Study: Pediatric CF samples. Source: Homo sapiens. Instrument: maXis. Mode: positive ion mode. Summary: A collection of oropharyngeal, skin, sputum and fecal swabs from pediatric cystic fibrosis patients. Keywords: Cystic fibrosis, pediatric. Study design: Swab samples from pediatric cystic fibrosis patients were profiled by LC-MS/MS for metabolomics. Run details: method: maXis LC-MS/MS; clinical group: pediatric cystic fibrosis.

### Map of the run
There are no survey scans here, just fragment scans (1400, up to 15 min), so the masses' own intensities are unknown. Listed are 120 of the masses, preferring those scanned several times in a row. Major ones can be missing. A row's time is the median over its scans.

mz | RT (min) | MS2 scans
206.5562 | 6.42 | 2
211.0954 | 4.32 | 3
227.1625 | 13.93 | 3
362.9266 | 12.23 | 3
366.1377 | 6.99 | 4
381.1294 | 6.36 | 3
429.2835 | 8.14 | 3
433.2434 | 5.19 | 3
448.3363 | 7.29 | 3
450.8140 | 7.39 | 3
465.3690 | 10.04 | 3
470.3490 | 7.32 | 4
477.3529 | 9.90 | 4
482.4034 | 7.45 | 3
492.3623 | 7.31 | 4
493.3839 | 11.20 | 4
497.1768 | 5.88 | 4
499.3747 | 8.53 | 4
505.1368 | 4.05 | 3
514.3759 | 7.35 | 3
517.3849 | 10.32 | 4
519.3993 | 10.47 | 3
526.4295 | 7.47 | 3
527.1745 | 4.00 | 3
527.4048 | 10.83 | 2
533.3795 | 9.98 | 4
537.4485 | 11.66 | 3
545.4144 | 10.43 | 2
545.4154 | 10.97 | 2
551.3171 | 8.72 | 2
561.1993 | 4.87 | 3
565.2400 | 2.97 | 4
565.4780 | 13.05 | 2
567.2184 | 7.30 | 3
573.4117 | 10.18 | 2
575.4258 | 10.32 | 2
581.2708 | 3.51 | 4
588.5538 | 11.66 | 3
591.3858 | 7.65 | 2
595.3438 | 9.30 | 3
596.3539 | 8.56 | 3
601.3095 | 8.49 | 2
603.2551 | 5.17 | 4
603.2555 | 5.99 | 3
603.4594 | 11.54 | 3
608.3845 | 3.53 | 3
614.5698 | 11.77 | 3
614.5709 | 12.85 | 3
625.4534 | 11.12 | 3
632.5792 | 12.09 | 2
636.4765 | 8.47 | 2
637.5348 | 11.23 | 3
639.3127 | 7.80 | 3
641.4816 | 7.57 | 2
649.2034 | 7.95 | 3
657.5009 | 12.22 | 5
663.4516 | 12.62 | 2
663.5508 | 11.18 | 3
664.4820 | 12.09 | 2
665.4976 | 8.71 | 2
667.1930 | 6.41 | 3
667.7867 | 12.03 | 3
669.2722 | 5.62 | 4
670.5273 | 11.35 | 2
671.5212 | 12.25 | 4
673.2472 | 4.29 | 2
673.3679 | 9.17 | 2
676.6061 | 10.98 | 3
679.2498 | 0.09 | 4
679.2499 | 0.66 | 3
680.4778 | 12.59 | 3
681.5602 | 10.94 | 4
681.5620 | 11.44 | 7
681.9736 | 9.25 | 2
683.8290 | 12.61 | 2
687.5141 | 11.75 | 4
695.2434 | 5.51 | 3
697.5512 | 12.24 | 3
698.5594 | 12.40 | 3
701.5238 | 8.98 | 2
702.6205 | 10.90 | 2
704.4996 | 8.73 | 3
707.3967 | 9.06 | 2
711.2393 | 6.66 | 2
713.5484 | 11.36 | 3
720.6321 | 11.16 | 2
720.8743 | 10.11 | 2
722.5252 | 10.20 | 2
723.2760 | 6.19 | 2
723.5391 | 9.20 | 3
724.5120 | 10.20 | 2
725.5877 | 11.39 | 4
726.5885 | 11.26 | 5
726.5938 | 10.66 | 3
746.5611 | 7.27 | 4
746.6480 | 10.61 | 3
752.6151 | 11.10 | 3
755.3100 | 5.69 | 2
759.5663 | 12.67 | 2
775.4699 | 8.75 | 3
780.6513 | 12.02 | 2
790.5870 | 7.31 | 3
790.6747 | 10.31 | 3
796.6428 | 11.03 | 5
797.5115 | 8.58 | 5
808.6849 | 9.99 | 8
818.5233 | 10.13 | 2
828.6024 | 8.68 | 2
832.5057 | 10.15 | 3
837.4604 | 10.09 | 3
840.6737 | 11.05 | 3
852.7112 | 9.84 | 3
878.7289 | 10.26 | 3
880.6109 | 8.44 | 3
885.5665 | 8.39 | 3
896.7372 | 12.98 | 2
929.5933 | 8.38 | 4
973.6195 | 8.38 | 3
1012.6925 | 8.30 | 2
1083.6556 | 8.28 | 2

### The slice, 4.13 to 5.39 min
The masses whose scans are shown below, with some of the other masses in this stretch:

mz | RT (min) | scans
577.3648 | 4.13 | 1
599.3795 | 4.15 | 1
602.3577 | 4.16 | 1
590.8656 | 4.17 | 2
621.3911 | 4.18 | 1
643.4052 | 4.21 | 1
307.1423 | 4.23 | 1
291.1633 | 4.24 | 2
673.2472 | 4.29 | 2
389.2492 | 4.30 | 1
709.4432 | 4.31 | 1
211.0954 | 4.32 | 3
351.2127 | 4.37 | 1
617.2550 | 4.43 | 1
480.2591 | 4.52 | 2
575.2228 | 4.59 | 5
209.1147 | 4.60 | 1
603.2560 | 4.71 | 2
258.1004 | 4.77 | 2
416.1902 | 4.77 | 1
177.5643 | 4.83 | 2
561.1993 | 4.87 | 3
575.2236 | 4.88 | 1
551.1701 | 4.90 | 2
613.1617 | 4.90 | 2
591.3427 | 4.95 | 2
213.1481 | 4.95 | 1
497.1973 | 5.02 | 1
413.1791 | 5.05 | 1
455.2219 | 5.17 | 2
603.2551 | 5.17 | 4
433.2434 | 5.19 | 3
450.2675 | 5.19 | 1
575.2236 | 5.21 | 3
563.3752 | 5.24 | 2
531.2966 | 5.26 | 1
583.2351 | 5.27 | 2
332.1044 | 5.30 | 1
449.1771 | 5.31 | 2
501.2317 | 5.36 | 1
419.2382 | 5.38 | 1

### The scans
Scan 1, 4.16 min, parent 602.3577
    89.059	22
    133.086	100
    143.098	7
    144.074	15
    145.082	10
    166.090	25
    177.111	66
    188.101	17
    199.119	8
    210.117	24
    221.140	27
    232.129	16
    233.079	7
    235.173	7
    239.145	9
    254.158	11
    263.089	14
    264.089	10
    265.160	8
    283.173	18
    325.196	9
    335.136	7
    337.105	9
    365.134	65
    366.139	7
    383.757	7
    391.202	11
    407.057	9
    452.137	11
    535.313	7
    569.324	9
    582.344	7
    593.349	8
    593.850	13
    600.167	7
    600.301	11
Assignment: By mass alone: 133.086 C6H13O3+, 89.059 C4H9O2+. Possible markers: 133.086 (polyethylene glycol unit), 89.059 (polyethylene glycol unit).

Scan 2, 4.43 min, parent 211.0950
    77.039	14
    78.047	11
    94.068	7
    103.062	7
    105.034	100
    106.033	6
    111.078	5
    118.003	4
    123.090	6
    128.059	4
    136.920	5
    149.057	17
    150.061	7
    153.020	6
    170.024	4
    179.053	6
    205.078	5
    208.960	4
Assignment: Likely formula C11H14O4 ([M+H]+, ion C11H15O4+). This scan alone may not settle the call.
Ranked candidates for C11H14O4 [M+H]+: 2-(2-Hydroxyethoxy)ethyl benzoate, O=C(OCCOCCO)c1ccccc1: 0.37 | 2-(methoxymethoxy)ethyl benzoate, COCOCCOC(=O)c1ccccc1: 0.05 | none of these: 0.58
Peaks: 78.047 C6H6+• | 105.034 C7H5O+

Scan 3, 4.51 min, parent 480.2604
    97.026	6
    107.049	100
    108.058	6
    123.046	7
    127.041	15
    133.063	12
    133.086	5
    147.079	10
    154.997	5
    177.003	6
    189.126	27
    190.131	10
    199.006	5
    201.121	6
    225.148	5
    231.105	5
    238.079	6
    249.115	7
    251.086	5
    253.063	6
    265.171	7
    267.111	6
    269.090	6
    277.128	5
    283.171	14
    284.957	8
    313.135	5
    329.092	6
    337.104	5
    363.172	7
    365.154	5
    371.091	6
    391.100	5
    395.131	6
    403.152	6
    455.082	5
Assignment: Tentatively OCC1OC(OC(CCCCc2ccc(O)cc2)CCc2ccc(O)cc2)C(O)C(O)C1O or a related isomer (C25H34O8, [M+NH4]+). This scan alone may not settle the call.
Ranked candidates for C25H34O8 [M+NH4]+: OCC1OC(OC(CCCCc2ccc(O)cc2)CCc2ccc(O)cc2)C(O)C(O)C1O: 0.13 | none of these: 0.87
Peaks: 107.049 C7H7O+ | 133.086 C6H13O3+ | 147.079 C10H11O+ | 177.003 C5H5O7+ | 189.126 C13H17O+ | 225.148 C13H21O3+ | 277.128 C12H21O7+

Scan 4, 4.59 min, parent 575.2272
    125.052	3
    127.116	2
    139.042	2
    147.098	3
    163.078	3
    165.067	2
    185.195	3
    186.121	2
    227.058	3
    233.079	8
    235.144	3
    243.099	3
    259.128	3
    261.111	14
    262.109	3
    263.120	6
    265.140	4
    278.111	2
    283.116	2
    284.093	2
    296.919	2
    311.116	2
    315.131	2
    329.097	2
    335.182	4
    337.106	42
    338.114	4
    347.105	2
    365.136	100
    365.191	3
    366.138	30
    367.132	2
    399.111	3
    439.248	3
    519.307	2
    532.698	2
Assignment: Likely formula C31H36O9 ([M+Na]+, ion C31H36NaO9+).
Peaks: 233.079 C11H14NaO4+ | 261.111 C15H17O4+ | 337.106 C20H17O5+

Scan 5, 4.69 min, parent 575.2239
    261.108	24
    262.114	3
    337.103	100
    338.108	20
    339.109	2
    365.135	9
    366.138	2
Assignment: Ion formula probably C31H36NaO9+.
Peaks: 261.108 C13H18NaO4+ | 337.103 C18H18NaO5+ | 365.135 C20H22NaO5+

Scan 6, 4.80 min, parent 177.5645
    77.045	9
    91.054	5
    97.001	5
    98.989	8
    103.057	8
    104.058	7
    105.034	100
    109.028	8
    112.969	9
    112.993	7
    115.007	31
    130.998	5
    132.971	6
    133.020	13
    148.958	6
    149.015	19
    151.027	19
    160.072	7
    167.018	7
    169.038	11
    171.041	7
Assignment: Not annotated.

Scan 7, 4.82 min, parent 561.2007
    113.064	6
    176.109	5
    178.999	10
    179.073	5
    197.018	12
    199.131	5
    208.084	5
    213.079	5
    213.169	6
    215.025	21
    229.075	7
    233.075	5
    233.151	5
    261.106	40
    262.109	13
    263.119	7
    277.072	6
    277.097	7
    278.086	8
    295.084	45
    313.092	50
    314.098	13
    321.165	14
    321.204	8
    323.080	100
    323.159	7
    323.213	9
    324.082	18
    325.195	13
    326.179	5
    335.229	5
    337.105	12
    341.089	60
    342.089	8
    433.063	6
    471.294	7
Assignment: Likely formula C29H28F4N2O5 ([M+H]+, ion C29H29F4N2O5+). This scan alone may not settle the call.
Ranked candidates for C29H28F4N2O5 [M+H]+: COCCCOC(=O)Cc1ccc(C)cc1OCc1cc(-c2ccnc(CN)c2F)c2occ(C(F)(F)F)c2c1: 0.21 | none of these: 0.79
Peaks: 176.109 C8H15FNO2+ | 229.075 C16H9N2+ | 233.075 C17H10F+ | 233.151 C13H20F3+ | 342.089 C20H12F4N+

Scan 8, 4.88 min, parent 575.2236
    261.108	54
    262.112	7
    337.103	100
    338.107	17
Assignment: Ion formula probably C31H36NaO9+.
Peaks: 261.108 C13H18NaO4+ | 337.103 C18H18NaO5+

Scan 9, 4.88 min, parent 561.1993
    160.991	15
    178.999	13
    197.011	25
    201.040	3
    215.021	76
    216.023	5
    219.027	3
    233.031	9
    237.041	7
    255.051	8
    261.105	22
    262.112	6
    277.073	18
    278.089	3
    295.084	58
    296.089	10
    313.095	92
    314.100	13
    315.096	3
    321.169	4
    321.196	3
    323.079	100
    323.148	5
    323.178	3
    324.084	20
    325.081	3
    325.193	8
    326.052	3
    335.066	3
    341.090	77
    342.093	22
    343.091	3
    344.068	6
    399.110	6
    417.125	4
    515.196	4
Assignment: Likely formula C29H28F4N2O5 ([M+H]+, ion C29H29F4N2O5+). This scan alone may not settle the call.
Ranked candidates for C29H28F4N2O5 [M+H]+: COCCCOC(=O)Cc1ccc(C)cc1OCc1cc(-c2ccnc(CN)c2F)c2occ(C(F)(F)F)c2c1: 0.21 | none of these: 0.79
Peaks: 160.991 C5HF2NO3+• | 197.011 C8H4FNO4+• | 233.031 C12H4F3N2+ | 344.068 C19H10F4NO+ | 399.110 C22H15F4N2O+

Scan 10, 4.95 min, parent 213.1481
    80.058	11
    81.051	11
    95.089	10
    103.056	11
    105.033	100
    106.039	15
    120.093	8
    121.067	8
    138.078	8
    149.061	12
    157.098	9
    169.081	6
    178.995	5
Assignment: Ion formula probably C12H21O3+.
Ranked candidates for C12H20O3 [M+H]+: Dihydrojasmonic Acid, CCCCCC1C(=O)CCC1CC(=O)O: 0.26 | none of these: 0.74
Peaks: 105.033 C7H5O+

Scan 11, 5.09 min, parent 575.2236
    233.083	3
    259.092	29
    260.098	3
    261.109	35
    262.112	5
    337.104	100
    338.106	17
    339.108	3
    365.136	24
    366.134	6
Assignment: Ion formula probably C31H36NaO9+.
Peaks: 261.109 C13H18NaO4+ | 337.104 C18H18NaO5+

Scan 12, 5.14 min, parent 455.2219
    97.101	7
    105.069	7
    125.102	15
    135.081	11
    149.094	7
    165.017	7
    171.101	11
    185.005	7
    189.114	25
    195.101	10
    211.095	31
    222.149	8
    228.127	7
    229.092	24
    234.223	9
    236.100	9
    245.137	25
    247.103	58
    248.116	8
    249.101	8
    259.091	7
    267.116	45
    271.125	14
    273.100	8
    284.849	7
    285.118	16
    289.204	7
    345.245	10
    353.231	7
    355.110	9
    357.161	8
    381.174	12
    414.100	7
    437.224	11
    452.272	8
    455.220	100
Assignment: By mass alone: 105.069 C8H9+, 97.101 C7H13+.

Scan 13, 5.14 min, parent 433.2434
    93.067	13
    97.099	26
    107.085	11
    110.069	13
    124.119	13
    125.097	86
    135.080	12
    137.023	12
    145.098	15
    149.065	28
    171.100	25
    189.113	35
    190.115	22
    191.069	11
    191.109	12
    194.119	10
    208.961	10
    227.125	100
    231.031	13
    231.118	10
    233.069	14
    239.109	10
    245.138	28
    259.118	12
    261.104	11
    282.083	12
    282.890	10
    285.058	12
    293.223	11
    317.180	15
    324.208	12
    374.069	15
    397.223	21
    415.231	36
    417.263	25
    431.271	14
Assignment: Ion formula probably C21H37O9+. This scan alone may not settle the call.

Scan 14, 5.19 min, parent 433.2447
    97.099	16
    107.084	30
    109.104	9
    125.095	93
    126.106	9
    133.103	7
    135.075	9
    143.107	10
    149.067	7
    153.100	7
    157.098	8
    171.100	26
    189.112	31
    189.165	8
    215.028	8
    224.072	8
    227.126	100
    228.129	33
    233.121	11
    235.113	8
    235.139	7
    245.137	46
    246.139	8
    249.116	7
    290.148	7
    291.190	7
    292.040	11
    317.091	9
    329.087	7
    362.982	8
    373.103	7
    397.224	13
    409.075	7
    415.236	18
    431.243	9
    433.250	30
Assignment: Mass differences fit 2 H2O to 397.224. By mass alone: 143.107 C8H15O2+.

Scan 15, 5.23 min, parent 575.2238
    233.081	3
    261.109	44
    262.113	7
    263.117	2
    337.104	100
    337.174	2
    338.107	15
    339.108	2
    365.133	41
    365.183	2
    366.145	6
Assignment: Likely formula C31H36O9 ([M+Na]+, ion C31H36NaO9+).
Peaks: 261.109 C13H18NaO4+ | 337.104 C18H18NaO5+ | 365.133 C20H22NaO5+

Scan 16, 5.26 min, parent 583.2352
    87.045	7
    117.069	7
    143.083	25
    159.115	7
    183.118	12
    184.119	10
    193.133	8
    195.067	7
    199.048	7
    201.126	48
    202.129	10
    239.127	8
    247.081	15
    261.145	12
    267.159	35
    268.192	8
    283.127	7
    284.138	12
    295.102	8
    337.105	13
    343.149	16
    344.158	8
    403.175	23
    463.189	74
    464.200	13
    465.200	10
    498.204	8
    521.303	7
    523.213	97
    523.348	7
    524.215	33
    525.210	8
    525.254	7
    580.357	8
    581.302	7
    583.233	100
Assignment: Ion formula C26H40NaO13+; adduct and structure open. This scan alone may not settle the call.

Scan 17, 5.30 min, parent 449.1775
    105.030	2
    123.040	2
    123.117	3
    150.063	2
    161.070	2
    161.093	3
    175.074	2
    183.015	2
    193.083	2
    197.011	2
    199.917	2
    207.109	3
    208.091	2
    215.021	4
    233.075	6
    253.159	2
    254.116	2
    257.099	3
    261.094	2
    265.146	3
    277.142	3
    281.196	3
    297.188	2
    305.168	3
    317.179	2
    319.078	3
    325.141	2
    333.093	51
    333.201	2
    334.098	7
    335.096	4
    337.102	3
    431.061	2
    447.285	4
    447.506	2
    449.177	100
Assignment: Ion formula probably C21H30NaO9+. This scan alone may not settle the call.
Peaks: 105.030 C5H6NaO+ | 123.117 C9H15+ | 161.093 C9H14NaO+ | 175.074 C11H11O2+ | 193.083 C9H14NaO3+ | 253.159 C18H21O+ | 257.099 C10H18NaO6+ | 319.078 C14H16NaO7+ | 325.141 C18H22NaO4+ | 333.093 C15H18NaO7+ | 449.177 C21H30NaO9+ precursor

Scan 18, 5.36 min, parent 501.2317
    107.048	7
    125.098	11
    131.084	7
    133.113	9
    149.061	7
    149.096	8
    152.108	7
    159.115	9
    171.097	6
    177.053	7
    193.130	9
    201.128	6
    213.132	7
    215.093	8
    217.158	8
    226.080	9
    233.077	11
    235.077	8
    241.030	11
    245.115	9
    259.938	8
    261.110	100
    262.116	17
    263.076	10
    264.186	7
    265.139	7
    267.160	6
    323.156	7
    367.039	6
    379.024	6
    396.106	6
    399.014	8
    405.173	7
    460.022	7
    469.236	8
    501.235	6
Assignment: By mass alone: 149.096 C10H13O+.

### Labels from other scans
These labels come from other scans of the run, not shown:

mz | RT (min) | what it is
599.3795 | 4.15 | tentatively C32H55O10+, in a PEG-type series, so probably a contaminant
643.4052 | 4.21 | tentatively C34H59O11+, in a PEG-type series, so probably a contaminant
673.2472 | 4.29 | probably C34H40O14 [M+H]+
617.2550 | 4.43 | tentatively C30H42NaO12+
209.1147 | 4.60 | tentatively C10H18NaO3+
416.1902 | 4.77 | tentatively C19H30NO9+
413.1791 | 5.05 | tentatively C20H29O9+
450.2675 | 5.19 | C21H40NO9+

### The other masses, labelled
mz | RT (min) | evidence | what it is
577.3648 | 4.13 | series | probably an ethoxylated polymer, in a series with steps of C2H4O
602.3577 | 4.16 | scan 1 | unlabelled
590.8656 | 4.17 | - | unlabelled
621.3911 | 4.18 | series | probably an ethoxylated polymer, in a series with steps of C2H4O
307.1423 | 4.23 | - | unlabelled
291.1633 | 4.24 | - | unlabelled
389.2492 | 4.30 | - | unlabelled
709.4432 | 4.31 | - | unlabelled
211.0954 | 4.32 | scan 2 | probably C11H14O4 [M+H]+
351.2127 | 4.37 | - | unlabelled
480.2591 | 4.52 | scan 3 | tentatively OCC1OC(OC(CCCCc2ccc(O)cc2)CCc2ccc(O)cc2)C(O)C(O)C1O or an isomer, C25H34O8 [M+NH4]+
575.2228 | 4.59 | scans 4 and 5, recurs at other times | probably C31H36O9 [M+Na]+ (perhaps background, or a peak's tail)
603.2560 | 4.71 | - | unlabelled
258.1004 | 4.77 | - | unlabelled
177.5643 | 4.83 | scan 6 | unlabelled
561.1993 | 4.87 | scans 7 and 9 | probably C29H28F4N2O5 [M+H]+
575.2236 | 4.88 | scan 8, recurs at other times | tentatively C31H36NaO9+ (perhaps background, or a peak's tail)
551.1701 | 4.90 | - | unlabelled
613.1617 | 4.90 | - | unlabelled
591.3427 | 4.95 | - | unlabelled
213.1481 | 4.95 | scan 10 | tentatively C12H21O3+
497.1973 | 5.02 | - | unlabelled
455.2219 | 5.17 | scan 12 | unlabelled
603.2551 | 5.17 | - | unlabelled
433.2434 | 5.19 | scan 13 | tentatively C21H37O9+
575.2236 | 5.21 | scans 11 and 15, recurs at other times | probably C31H36O9 [M+Na]+ (perhaps background, or a peak's tail)
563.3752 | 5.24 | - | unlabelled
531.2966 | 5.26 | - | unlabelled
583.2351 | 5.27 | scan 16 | probably C26H40NaO13+
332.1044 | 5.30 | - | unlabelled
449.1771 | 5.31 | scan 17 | tentatively C21H30NaO9+
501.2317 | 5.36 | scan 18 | unlabelled
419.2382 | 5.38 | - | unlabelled